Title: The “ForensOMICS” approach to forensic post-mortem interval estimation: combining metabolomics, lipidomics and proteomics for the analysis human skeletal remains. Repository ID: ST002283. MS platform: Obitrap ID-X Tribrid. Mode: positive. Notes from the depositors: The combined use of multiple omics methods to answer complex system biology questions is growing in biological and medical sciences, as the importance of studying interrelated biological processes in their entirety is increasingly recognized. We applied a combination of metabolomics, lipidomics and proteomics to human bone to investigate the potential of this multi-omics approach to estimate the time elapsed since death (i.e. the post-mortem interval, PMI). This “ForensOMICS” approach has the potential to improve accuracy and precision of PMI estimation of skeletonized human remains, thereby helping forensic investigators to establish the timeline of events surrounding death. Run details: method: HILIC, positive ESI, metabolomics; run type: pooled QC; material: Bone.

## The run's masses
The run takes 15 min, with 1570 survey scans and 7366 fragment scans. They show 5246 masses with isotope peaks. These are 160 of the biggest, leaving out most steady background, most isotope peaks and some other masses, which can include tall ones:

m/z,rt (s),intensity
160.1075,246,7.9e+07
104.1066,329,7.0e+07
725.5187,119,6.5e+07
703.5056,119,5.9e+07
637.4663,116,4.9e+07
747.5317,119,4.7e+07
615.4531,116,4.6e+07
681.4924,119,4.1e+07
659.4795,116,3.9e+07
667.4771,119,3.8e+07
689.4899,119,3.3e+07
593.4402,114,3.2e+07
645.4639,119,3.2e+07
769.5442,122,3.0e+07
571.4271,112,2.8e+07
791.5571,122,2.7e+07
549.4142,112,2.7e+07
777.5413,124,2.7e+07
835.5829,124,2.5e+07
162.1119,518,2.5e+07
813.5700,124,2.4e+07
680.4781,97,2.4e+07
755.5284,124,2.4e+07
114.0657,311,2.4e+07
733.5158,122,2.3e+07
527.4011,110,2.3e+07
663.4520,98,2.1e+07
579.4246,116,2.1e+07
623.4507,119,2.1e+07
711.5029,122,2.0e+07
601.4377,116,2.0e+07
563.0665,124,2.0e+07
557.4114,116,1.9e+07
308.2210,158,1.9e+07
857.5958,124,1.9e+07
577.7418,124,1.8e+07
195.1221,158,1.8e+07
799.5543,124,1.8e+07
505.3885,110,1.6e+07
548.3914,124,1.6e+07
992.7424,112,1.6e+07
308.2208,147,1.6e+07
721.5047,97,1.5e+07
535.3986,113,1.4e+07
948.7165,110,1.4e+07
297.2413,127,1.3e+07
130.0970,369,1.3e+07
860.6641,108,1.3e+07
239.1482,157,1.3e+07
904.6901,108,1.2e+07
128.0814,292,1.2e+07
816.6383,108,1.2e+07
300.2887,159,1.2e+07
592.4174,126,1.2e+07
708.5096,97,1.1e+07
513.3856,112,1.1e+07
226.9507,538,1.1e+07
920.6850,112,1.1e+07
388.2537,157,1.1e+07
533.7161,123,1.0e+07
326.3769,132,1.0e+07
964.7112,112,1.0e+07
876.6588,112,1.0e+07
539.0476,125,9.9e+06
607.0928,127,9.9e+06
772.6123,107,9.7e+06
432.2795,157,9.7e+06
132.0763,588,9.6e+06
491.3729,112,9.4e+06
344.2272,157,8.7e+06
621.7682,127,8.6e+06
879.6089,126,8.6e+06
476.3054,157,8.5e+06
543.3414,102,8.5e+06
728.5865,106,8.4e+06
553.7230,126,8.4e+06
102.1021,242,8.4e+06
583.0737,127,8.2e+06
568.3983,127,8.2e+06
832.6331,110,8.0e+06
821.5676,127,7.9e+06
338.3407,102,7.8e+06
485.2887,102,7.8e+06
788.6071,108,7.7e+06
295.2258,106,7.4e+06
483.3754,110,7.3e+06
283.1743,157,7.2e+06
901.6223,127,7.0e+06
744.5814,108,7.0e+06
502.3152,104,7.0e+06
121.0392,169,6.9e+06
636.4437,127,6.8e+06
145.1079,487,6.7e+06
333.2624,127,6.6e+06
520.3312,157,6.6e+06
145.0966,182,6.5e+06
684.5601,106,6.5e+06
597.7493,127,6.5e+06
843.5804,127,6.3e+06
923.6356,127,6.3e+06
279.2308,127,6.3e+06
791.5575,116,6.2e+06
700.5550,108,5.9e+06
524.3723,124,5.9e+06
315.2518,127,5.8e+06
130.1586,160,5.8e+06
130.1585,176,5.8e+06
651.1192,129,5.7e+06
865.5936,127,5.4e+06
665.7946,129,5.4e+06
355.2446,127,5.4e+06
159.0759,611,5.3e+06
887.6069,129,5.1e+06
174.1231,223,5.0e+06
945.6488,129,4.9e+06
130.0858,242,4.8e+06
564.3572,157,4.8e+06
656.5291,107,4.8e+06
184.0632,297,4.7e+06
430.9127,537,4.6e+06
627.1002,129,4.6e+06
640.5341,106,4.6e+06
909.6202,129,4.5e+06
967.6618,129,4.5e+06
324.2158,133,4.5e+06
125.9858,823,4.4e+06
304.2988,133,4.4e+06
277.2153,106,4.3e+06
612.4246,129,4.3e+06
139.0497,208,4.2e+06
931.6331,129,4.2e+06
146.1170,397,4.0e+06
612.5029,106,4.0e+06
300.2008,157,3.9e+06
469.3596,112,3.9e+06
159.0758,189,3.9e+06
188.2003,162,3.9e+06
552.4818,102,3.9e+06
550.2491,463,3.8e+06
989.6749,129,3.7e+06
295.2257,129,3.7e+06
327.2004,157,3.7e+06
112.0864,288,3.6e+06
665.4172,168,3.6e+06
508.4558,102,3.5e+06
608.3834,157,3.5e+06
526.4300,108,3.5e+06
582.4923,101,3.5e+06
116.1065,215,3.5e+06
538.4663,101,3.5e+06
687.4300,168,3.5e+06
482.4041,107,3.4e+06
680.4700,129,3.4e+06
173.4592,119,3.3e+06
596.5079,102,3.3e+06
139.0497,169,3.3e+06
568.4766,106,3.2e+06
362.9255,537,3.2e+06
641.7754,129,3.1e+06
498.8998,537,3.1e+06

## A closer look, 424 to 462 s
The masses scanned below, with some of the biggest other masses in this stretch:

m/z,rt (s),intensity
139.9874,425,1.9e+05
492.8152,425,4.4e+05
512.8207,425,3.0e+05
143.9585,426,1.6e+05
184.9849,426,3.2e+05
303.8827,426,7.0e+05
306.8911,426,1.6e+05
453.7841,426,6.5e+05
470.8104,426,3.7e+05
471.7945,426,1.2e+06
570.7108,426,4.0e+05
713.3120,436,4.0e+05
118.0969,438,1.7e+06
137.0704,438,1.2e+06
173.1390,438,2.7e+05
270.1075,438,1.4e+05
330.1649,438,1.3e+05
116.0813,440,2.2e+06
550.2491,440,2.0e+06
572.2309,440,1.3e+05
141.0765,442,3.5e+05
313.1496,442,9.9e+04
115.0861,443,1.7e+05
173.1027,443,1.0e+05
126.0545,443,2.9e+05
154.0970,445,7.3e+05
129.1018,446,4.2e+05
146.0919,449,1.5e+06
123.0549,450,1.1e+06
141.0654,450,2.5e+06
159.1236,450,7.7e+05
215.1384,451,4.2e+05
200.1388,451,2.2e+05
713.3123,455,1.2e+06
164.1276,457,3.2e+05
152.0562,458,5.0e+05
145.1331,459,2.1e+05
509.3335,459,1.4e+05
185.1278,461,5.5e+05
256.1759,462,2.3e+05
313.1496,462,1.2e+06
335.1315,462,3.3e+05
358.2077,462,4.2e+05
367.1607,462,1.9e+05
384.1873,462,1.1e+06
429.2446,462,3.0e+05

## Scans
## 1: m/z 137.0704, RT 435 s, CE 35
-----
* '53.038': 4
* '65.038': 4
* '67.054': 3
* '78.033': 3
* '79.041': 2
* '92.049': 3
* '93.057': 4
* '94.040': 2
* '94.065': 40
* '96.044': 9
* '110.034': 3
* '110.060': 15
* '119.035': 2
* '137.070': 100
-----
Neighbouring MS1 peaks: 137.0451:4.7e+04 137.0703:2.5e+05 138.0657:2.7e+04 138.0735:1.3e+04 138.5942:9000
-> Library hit: 1-Methylnicotinamide; C7H9N2O; [M]+; c1ccc(C(N)=O)c[n+]1C. Compound class: Pyridines and derivatives.
Fragment ions: m/z 137.070 precursor; m/z 110.060 C6H8NO+ (HCN lost); m/z 96.044 C5H6NO+ (C2H3N lost); m/z 94.065 C6H8N+ (HNCO lost); m/z 93.057 C6H7N+•; m/z 92.049 C6H6N+ (CH3NO lost); m/z 78.033 C5H4N+ (C2H5NO lost); m/z 67.054 C5H7+ (C2H2N2O lost); m/z 65.038 C5H5+ (C2H4N2O lost); m/z 53.038 C4H5+ (C3H4N2O lost)

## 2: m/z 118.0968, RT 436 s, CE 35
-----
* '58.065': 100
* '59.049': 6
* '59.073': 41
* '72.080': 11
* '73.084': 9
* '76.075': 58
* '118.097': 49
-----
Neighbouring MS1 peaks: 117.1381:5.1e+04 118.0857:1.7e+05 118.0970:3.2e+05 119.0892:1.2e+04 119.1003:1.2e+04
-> Likely formula C4H11N3O ([M+H]+, ion C4H12N3O+). Confidence 0.99. Class: Organonitrogen compounds.
Chance of each structure for C4H11N3O [M+H]+: 2-(3-hydroxypropyl)guanidine, N=C(N)NCCCO, p=0.44; not listed, p=0.56
Fragment ions: m/z 118.097 precursor; m/z 76.075 C3H10NO+ (CH2N2 lost); m/z 59.049 C3H7O+ (CH5N3 lost); m/z 58.065 C3H8N+ (CH4N2O lost)

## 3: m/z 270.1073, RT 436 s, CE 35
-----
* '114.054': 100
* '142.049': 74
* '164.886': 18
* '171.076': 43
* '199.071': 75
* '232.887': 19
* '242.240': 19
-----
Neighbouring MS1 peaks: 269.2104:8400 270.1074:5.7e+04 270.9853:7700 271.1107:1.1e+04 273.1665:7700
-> Composition C11H16N3O5+; not identified further. Confidence 0.98.
Fragment ions: m/z 199.071 C8H11N2O4+ (C3H5NO lost); m/z 171.076 C7H11N2O3+ (C4H5NO2 lost); m/z 142.049 C6H8NO3+ (C5H8N2O2 lost); m/z 114.054 C5H8NO2+ (C6H8N2O3 lost)

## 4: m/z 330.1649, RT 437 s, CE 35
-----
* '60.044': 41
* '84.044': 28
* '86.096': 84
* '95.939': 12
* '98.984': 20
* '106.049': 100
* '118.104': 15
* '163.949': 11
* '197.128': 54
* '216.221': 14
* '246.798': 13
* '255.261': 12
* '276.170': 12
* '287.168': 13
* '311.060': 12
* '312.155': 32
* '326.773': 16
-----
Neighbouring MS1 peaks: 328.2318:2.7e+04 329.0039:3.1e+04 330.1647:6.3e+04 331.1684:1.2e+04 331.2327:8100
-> Composition C14H24N3O6+; not identified further. Confidence 1.00.
Fragment ions: m/z 312.155 C14H22N3O5+ (H2O lost); m/z 197.128 C10H17N2O2+ (C4H7NO4 lost); m/z 106.049 C3H8NO3+; m/z 86.096 C5H12N+; m/z 84.044 C4H6NO+; m/z 60.044 C2H6NO+

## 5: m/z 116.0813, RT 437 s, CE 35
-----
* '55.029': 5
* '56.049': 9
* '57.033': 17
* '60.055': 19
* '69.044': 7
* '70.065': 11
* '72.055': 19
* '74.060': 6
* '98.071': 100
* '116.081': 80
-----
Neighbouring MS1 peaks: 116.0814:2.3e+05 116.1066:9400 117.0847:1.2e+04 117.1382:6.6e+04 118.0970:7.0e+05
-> Likely formula C4H9N3O ([M+H]+, ion C4H10N3O+). Confidence 0.72.
Chance of each structure for C4H9N3O [M+H]+: 2-amino-1,4,5,6-tetrahydropyrimidin-6-ol, NC1=NCCC(O)N1, p=0.34; 2-(3-oxopropyl)guanidine, NC(N)=NCCC=O, p=0.04; not listed, p=0.62
Fragment ions: m/z 116.081 precursor; m/z 98.071 C4H8N3+ (H2O lost); m/z 74.060 C3H8NO+ (CH2N2 lost); m/z 69.044 C3H5N2+ (CH5NO lost); m/z 57.033 C3H5O+ (CH5N3 lost); m/z 56.049 C3H6N+ (CH4N2O lost); m/z 55.029 C2H3N2+ (C2H7NO lost)

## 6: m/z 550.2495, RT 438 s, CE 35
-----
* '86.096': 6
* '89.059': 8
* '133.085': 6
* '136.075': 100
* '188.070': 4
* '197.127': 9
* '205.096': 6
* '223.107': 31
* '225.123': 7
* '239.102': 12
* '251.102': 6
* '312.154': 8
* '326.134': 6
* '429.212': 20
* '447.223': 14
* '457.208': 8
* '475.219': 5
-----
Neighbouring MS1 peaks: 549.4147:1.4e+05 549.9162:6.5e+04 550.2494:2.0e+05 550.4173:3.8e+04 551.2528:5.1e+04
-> Likely formula C25H35N5O9 ([M+H]+, ion C25H36N5O9+). Confidence 0.97. Class: Polypeptides.
Chance of each structure for C25H35N5O9 [M+H]+: CC(C)CC(NC(=O)C1CCC(=O)N1)C(=O)NC(CO)C(=O)NC(Cc1ccc(O)cc1)C(=O)NCC(=O)O (in silico), p=0.12; CCC(C)C(NC(=O)C1CCC(=O)N1)C(=O)NC(CO)C(=O)NC(Cc1ccc(O)cc1)C(=O)NCC(=O)O (in silico), p=0.04; not listed, p=0.84
Fragment ions: m/z 326.134 C14H20N3O6+; m/z 312.154 C14H22N3O5+; m/z 251.102 C12H15N2O4+; m/z 239.102 C11H15N2O4+; m/z 225.123 C11H17N2O3+; m/z 223.107 C11H15N2O3+; m/z 205.096 C11H13N2O2+; m/z 197.127 C10H17N2O2+; m/z 188.070 C11H10NO2+; m/z 136.075 C8H10NO+; m/z 133.085 C6H13O3+; m/z 89.059 C4H9O2+; m/z 86.096 C5H12N+

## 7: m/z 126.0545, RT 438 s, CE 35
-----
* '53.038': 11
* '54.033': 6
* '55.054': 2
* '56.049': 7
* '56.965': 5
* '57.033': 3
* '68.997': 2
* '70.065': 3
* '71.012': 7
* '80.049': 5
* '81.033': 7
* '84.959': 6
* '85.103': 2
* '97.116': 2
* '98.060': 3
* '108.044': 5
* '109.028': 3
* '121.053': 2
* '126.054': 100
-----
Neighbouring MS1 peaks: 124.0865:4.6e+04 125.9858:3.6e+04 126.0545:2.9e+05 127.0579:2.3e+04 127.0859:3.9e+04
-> Likely formula C6H7NO2 ([M+H]+, ion C6H8NO2+). Confidence 0.97.
Chance of each structure for C6H7NO2 [M+H]+: 2-methyl-4H-1,4-oxazepin-5-one, CC1=CNC(=O)C=CO1, p=0.06; Cc1occc(=O)c1N (in silico), p=0.04; Cc1c(N)occc1=O (in silico), p=0.03; not listed, p=0.87
Fragment ions: m/z 126.054 precursor; m/z 109.028 C6H5O2+ (NH3 lost); m/z 108.044 C6H6NO+ (H2O lost); m/z 98.060 C5H8NO+ (CO lost); m/z 81.033 C5H5O+ (CH3NO lost); m/z 80.049 C5H6N+ (CH2O2 lost); m/z 71.012 C3H3O2+ (C3H5N lost); m/z 70.065 C4H8N+ (C2O2 lost); m/z 68.997 C3HO2+ (C3H7N lost); m/z 57.033 C3H5O+ (C3H3NO lost); m/z 56.049 C3H6N+ (C3H2O2 lost); m/z 55.054 C4H7+ (C2HNO2 lost); m/z 54.033 C3H4N+ (C3H4O2 lost); m/z 53.038 C4H5+ (C2H3NO2 lost)

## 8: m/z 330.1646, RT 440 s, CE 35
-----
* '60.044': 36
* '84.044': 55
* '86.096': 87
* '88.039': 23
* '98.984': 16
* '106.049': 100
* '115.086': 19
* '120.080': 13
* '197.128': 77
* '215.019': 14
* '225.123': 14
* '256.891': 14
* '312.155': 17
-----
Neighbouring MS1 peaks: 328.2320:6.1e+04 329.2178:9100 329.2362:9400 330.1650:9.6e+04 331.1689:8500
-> Composition C14H24N3O6+; not identified further. Confidence 1.00. Class: Carboxylic acids and derivatives.
Chance of each structure: Glu-Leu-Ser, CC(C)CC(NC(=O)C(N)CCC(=O)O)C(=O)NC(CO)C(=O)O as [M+H-H2O]+, p=0.12; CC(C)CC(NC(=O)C1CCC(=O)N1)C(=O)NC(CO)C(=O)O as [M+H]+ (in silico), p=0.07; Glu-Ile-Ser, CCC(C)C(NC(=O)C(N)CCC(=O)O)C(=O)NC(CO)C(=O)O as [M+H-H2O]+, p=0.04; not listed, p=0.77
Fragment ions: m/z 312.155 C14H22N3O5+ (H2O lost); m/z 225.123 C11H17N2O3+ (C3H7NO3 lost); m/z 197.128 C10H17N2O2+ (C4H7NO4 lost); m/z 120.080 C8H10N+; m/z 115.086 C5H11N2O+; m/z 106.049 C3H8NO3+; m/z 88.039 C3H6NO2+; m/z 86.096 C5H12N+; m/z 84.044 C4H6NO+; m/z 60.044 C2H6NO+

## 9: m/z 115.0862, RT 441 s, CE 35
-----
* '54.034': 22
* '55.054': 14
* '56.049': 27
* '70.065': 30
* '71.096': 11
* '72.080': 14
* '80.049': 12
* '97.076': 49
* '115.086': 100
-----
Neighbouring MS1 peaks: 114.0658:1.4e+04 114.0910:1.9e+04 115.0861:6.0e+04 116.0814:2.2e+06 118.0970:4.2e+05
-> Composition C5H11N2O+; not identified further. Possibly formed in the source. Confidence 1.00.
Fragment ions: m/z 115.086 precursor; m/z 97.076 C5H9N2+ (H2O lost); m/z 80.049 C5H6N+ (H2O + NH3 lost); m/z 72.080 C4H10N+ (HNCO lost); m/z 70.065 C4H8N+ (CH3NO lost); m/z 56.049 C3H6N+ (C2H5NO lost); m/z 55.054 C4H7+ (CH4N2O lost); m/z 54.034 C3H4N+ (C2H7NO lost)

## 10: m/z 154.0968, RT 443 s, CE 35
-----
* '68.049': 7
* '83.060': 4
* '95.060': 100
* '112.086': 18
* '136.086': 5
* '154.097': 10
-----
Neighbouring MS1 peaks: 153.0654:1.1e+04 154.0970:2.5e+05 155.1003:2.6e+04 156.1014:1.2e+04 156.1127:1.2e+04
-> [M+H]+ of N-Acetylhistamine (C7H11N3O); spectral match. CC(O)=NCCc1cnc[nH]1. (Organic acids and derivatives > Carboxylic acids and derivatives).
Fragment ions: m/z 154.097 precursor; m/z 136.086 C7H10N3+ (H2O lost); m/z 112.086 C5H10N3+ (C2H2O lost); m/z 95.060 C5H7N2+ (*CCc1cnc[nH]1); m/z 83.060 C4H7N2+ (*Cc1cnc[nH]1); m/z 68.049 C4H6N+ (C3H6N2O lost)

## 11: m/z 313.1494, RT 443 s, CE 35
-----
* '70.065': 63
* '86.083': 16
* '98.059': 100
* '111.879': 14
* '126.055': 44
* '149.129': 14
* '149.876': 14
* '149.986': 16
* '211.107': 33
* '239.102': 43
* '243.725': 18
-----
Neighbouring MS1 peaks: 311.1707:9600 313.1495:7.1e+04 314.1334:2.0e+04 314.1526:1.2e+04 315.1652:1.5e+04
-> Likely formula C13H20N4O5 ([M+H]+, ion C13H21N4O5+). Confidence 0.95. Class: Carboxylic acids and derivatives.
Chance of each structure for C13H20N4O5 [M+H]+: NC(=O)CNC(=O)C1CC(O)CN1C(=O)C1CCCN1C=O (in silico), p=0.20; not listed, p=0.80
Fragment ions: m/z 239.102 C11H15N2O4+ (C2H6N2O lost); m/z 211.107 C10H15N2O3+ (C3H6N2O2 lost); m/z 126.055 C6H8NO2+ (C7H13N3O3 lost); m/z 98.059 C5H8NO+; m/z 70.065 C4H8N+

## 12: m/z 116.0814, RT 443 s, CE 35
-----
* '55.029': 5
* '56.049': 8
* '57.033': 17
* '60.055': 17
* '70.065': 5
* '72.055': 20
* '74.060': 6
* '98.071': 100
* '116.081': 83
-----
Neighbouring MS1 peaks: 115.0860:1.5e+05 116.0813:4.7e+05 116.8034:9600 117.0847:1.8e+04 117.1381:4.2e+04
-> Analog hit: 3-Guanidinopropionic acid | N=C(N)NCCC(=O)O | [M+H]+ | delta -15.9949 | -O. So [M+H]+ of C4H9N3O. Treat the relationship as a lead only.
Fragment ions: m/z 116.081 precursor; m/z 98.071 C4H8N3+ (H2O lost); m/z 57.033 C3H5O+ (CH5N3 lost); m/z 56.049 C3H6N+ (CH4N2O lost)

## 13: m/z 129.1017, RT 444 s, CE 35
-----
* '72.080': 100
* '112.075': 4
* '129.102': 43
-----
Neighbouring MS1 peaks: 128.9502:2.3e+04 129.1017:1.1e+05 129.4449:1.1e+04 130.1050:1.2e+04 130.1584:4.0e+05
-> Likely formula C6H12N2O ([M+H]+, ion C6H13N2O+). Confidence 0.98. Class: Carboxylic acids and derivatives.
Chance of each structure for C6H12N2O [M+H]+: 2-amino-1-pyrrolidin-1-ylethanone, NCC(=O)N1CCCC1, p=0.32; not listed, p=0.68
Fragment ions: m/z 129.102 precursor; m/z 112.075 C6H10NO+ (NH3 lost); m/z 72.080 C4H10N+ (C2H3NO lost)

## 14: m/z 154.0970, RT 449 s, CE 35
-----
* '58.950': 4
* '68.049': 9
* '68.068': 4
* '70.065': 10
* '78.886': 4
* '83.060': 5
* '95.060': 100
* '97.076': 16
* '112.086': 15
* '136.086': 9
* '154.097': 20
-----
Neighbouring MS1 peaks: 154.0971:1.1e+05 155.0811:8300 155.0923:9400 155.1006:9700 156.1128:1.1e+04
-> Likely formula C7H11N3O ([M+H]+, ion C7H12N3O+). Confidence 0.82.
Fragment ions: m/z 154.097 precursor; m/z 136.086 C7H10N3+ (H2O lost); m/z 112.086 C5H10N3+ (C2H2O lost); m/z 97.076 C5H9N2+ (C2H3NO lost); m/z 95.060 C5H7N2+ (C2H5NO lost); m/z 83.060 C4H7N2+ (C3H5NO lost); m/z 70.065 C4H8N+ (C3H4N2O lost); m/z 68.049 C4H6N+ (C3H6N2O lost)

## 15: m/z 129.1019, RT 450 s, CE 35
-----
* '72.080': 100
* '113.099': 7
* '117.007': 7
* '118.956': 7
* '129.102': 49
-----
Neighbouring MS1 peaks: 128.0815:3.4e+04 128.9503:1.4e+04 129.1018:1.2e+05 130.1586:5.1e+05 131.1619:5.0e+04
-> Composition C6H13N2O+; not identified further. Confidence 0.99.
Fragment ions: m/z 129.102 precursor; m/z 72.080 C4H10N+ (C2H3NO lost)

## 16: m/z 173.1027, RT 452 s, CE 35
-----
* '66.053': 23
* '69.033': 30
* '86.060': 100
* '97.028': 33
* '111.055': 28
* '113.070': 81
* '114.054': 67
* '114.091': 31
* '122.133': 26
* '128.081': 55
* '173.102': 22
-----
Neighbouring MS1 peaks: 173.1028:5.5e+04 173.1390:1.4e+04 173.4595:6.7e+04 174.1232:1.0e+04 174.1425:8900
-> Likely formula C6H12N4O2 ([M+H]+, ion C6H13N4O2+). Confidence 0.98. Class: Carboxylic acids and derivatives.
Chance of each structure for C6H12N4O2 [M+H]+: N=C(N)NCCCC(=O)C(N)=O (in silico), p=0.14; not listed, p=0.86
Fragment ions: m/z 173.102 precursor; m/z 128.081 C5H10N3O+ (CH3NO lost); m/z 114.054 C5H8NO2+ (CH5N3 lost); m/z 113.070 C5H9N2O+ (CH4N2O lost); m/z 111.055 C5H7N2O+ (CH6N2O lost); m/z 86.060 C4H8NO+ (C2H5N3O lost); m/z 69.033 C4H5O+ (C2H8N4O lost)

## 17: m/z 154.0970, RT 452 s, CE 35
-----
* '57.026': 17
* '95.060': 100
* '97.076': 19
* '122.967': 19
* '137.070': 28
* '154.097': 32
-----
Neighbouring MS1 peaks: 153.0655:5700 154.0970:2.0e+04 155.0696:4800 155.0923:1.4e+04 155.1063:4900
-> Likely formula C7H11N3O ([M+H]+, ion C7H12N3O+). Confidence 0.88.
Chance of each structure for C7H11N3O [M+H]+: N-Acetylhistamine, CC(=O)NCCc1c[nH]cn1, p=0.05; 4-amino-5-ethyl-1-methylpyrimidin-2-one, CCc1cn(C)c(=O)nc1N, p=0.04; NCCN(C=O)c1cc[nH]c1 (in silico), p=0.03; not listed, p=0.88
Fragment ions: m/z 154.097 precursor; m/z 137.070 C7H9N2O+ (NH3 lost); m/z 97.076 C5H9N2+ (C2H3NO lost); m/z 95.060 C5H7N2+ (C2H5NO lost)

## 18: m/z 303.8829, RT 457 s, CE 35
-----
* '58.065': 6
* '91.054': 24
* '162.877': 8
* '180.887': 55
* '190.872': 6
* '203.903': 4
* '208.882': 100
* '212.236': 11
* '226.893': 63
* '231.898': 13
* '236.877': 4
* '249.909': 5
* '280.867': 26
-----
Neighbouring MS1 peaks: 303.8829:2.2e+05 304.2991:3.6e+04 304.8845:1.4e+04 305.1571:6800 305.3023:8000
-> Likely inorganic or metal-containing ion. Confidence 0.80.

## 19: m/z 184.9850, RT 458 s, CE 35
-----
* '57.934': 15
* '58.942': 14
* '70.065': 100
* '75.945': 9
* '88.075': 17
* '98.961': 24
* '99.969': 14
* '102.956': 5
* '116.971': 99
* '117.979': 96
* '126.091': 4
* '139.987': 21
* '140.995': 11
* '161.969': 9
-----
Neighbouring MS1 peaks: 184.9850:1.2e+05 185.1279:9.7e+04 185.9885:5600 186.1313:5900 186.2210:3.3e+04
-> Likely inorganic or metal-containing ion. Confidence 0.80.

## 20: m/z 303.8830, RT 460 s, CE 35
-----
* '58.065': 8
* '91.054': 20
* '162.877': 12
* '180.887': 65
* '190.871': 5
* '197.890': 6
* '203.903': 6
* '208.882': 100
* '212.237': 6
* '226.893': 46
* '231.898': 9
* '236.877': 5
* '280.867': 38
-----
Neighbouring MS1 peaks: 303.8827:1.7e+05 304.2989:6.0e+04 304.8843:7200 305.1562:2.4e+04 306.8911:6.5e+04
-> Likely inorganic or metal-containing ion. Confidence 0.80.

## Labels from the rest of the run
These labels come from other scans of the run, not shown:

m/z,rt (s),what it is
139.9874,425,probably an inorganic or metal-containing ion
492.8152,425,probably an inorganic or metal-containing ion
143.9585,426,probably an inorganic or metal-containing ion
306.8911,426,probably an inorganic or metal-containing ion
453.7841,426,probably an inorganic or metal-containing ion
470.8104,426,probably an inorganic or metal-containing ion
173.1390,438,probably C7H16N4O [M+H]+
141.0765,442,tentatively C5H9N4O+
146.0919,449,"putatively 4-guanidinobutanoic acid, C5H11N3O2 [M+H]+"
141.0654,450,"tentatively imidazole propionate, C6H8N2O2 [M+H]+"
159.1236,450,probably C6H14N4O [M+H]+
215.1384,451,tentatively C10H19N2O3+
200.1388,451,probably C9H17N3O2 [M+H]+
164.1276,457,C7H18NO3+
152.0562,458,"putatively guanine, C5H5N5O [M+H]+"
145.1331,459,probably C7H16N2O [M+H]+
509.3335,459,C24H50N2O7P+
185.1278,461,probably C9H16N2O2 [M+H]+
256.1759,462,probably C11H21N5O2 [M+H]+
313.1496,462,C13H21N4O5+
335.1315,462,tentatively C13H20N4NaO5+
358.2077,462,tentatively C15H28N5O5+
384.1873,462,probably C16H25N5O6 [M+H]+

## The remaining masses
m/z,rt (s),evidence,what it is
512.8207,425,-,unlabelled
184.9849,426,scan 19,probably an inorganic or metal-containing ion
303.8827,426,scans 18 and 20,probably an inorganic or metal-containing ion
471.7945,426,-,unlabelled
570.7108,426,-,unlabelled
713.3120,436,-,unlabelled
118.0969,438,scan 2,probably C4H11N3O [M+H]+
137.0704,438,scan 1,"putatively 1-Methylnicotinamide, C7H9N2O [M]+"
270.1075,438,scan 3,C11H16N3O5+
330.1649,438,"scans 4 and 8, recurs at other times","C14H24N3O6+ (perhaps background, or a peak's tail)"
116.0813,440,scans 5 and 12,probably C4H9N3O [M+H]+
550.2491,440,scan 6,probably C25H35N5O9 [M+H]+
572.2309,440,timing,probably [M+Na]+ of the molecule that gives 550.2491 (C25H35N5O9)
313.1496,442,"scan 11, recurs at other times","probably C13H20N4O5 [M+H]+ (perhaps background, or a peak's tail)"
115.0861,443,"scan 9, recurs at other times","C5H11N2O+ (perhaps background, or a peak's tail)"
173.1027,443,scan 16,probably C6H12N4O2 [M+H]+
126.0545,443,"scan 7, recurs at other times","probably C6H7NO2 [M+H]+ (perhaps background, or a peak's tail)"
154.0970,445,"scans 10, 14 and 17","putatively N-Acetylhistamine, C7H11N3O [M+H]+"
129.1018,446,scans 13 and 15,probably C6H12N2O [M+H]+
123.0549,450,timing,probably [M+H-H2O]+ of the molecule that gives 141.0654 (tentatively imidazole propionate)
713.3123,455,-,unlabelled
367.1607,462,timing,probably [M+H-NH3]+ of the molecule that gives 384.1873 (C16H25N5O6)
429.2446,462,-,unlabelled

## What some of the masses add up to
- At 440 s, 2 masses probably come from one molecule, C25H35N5O9: 550.2491 [M+H]+ and 572.2309 [M+Na]+.
- At 450 s, 2 masses probably come from one molecule, tentatively imidazole propionate (C6H8N2O2): 141.0654 [M+H]+ and 123.0549 [M+H-H2O]+.
- At 462 s, 2 masses probably come from one molecule, C16H25N5O6: 384.1873 [M+H]+ and 367.1607 [M+H-NH3]+.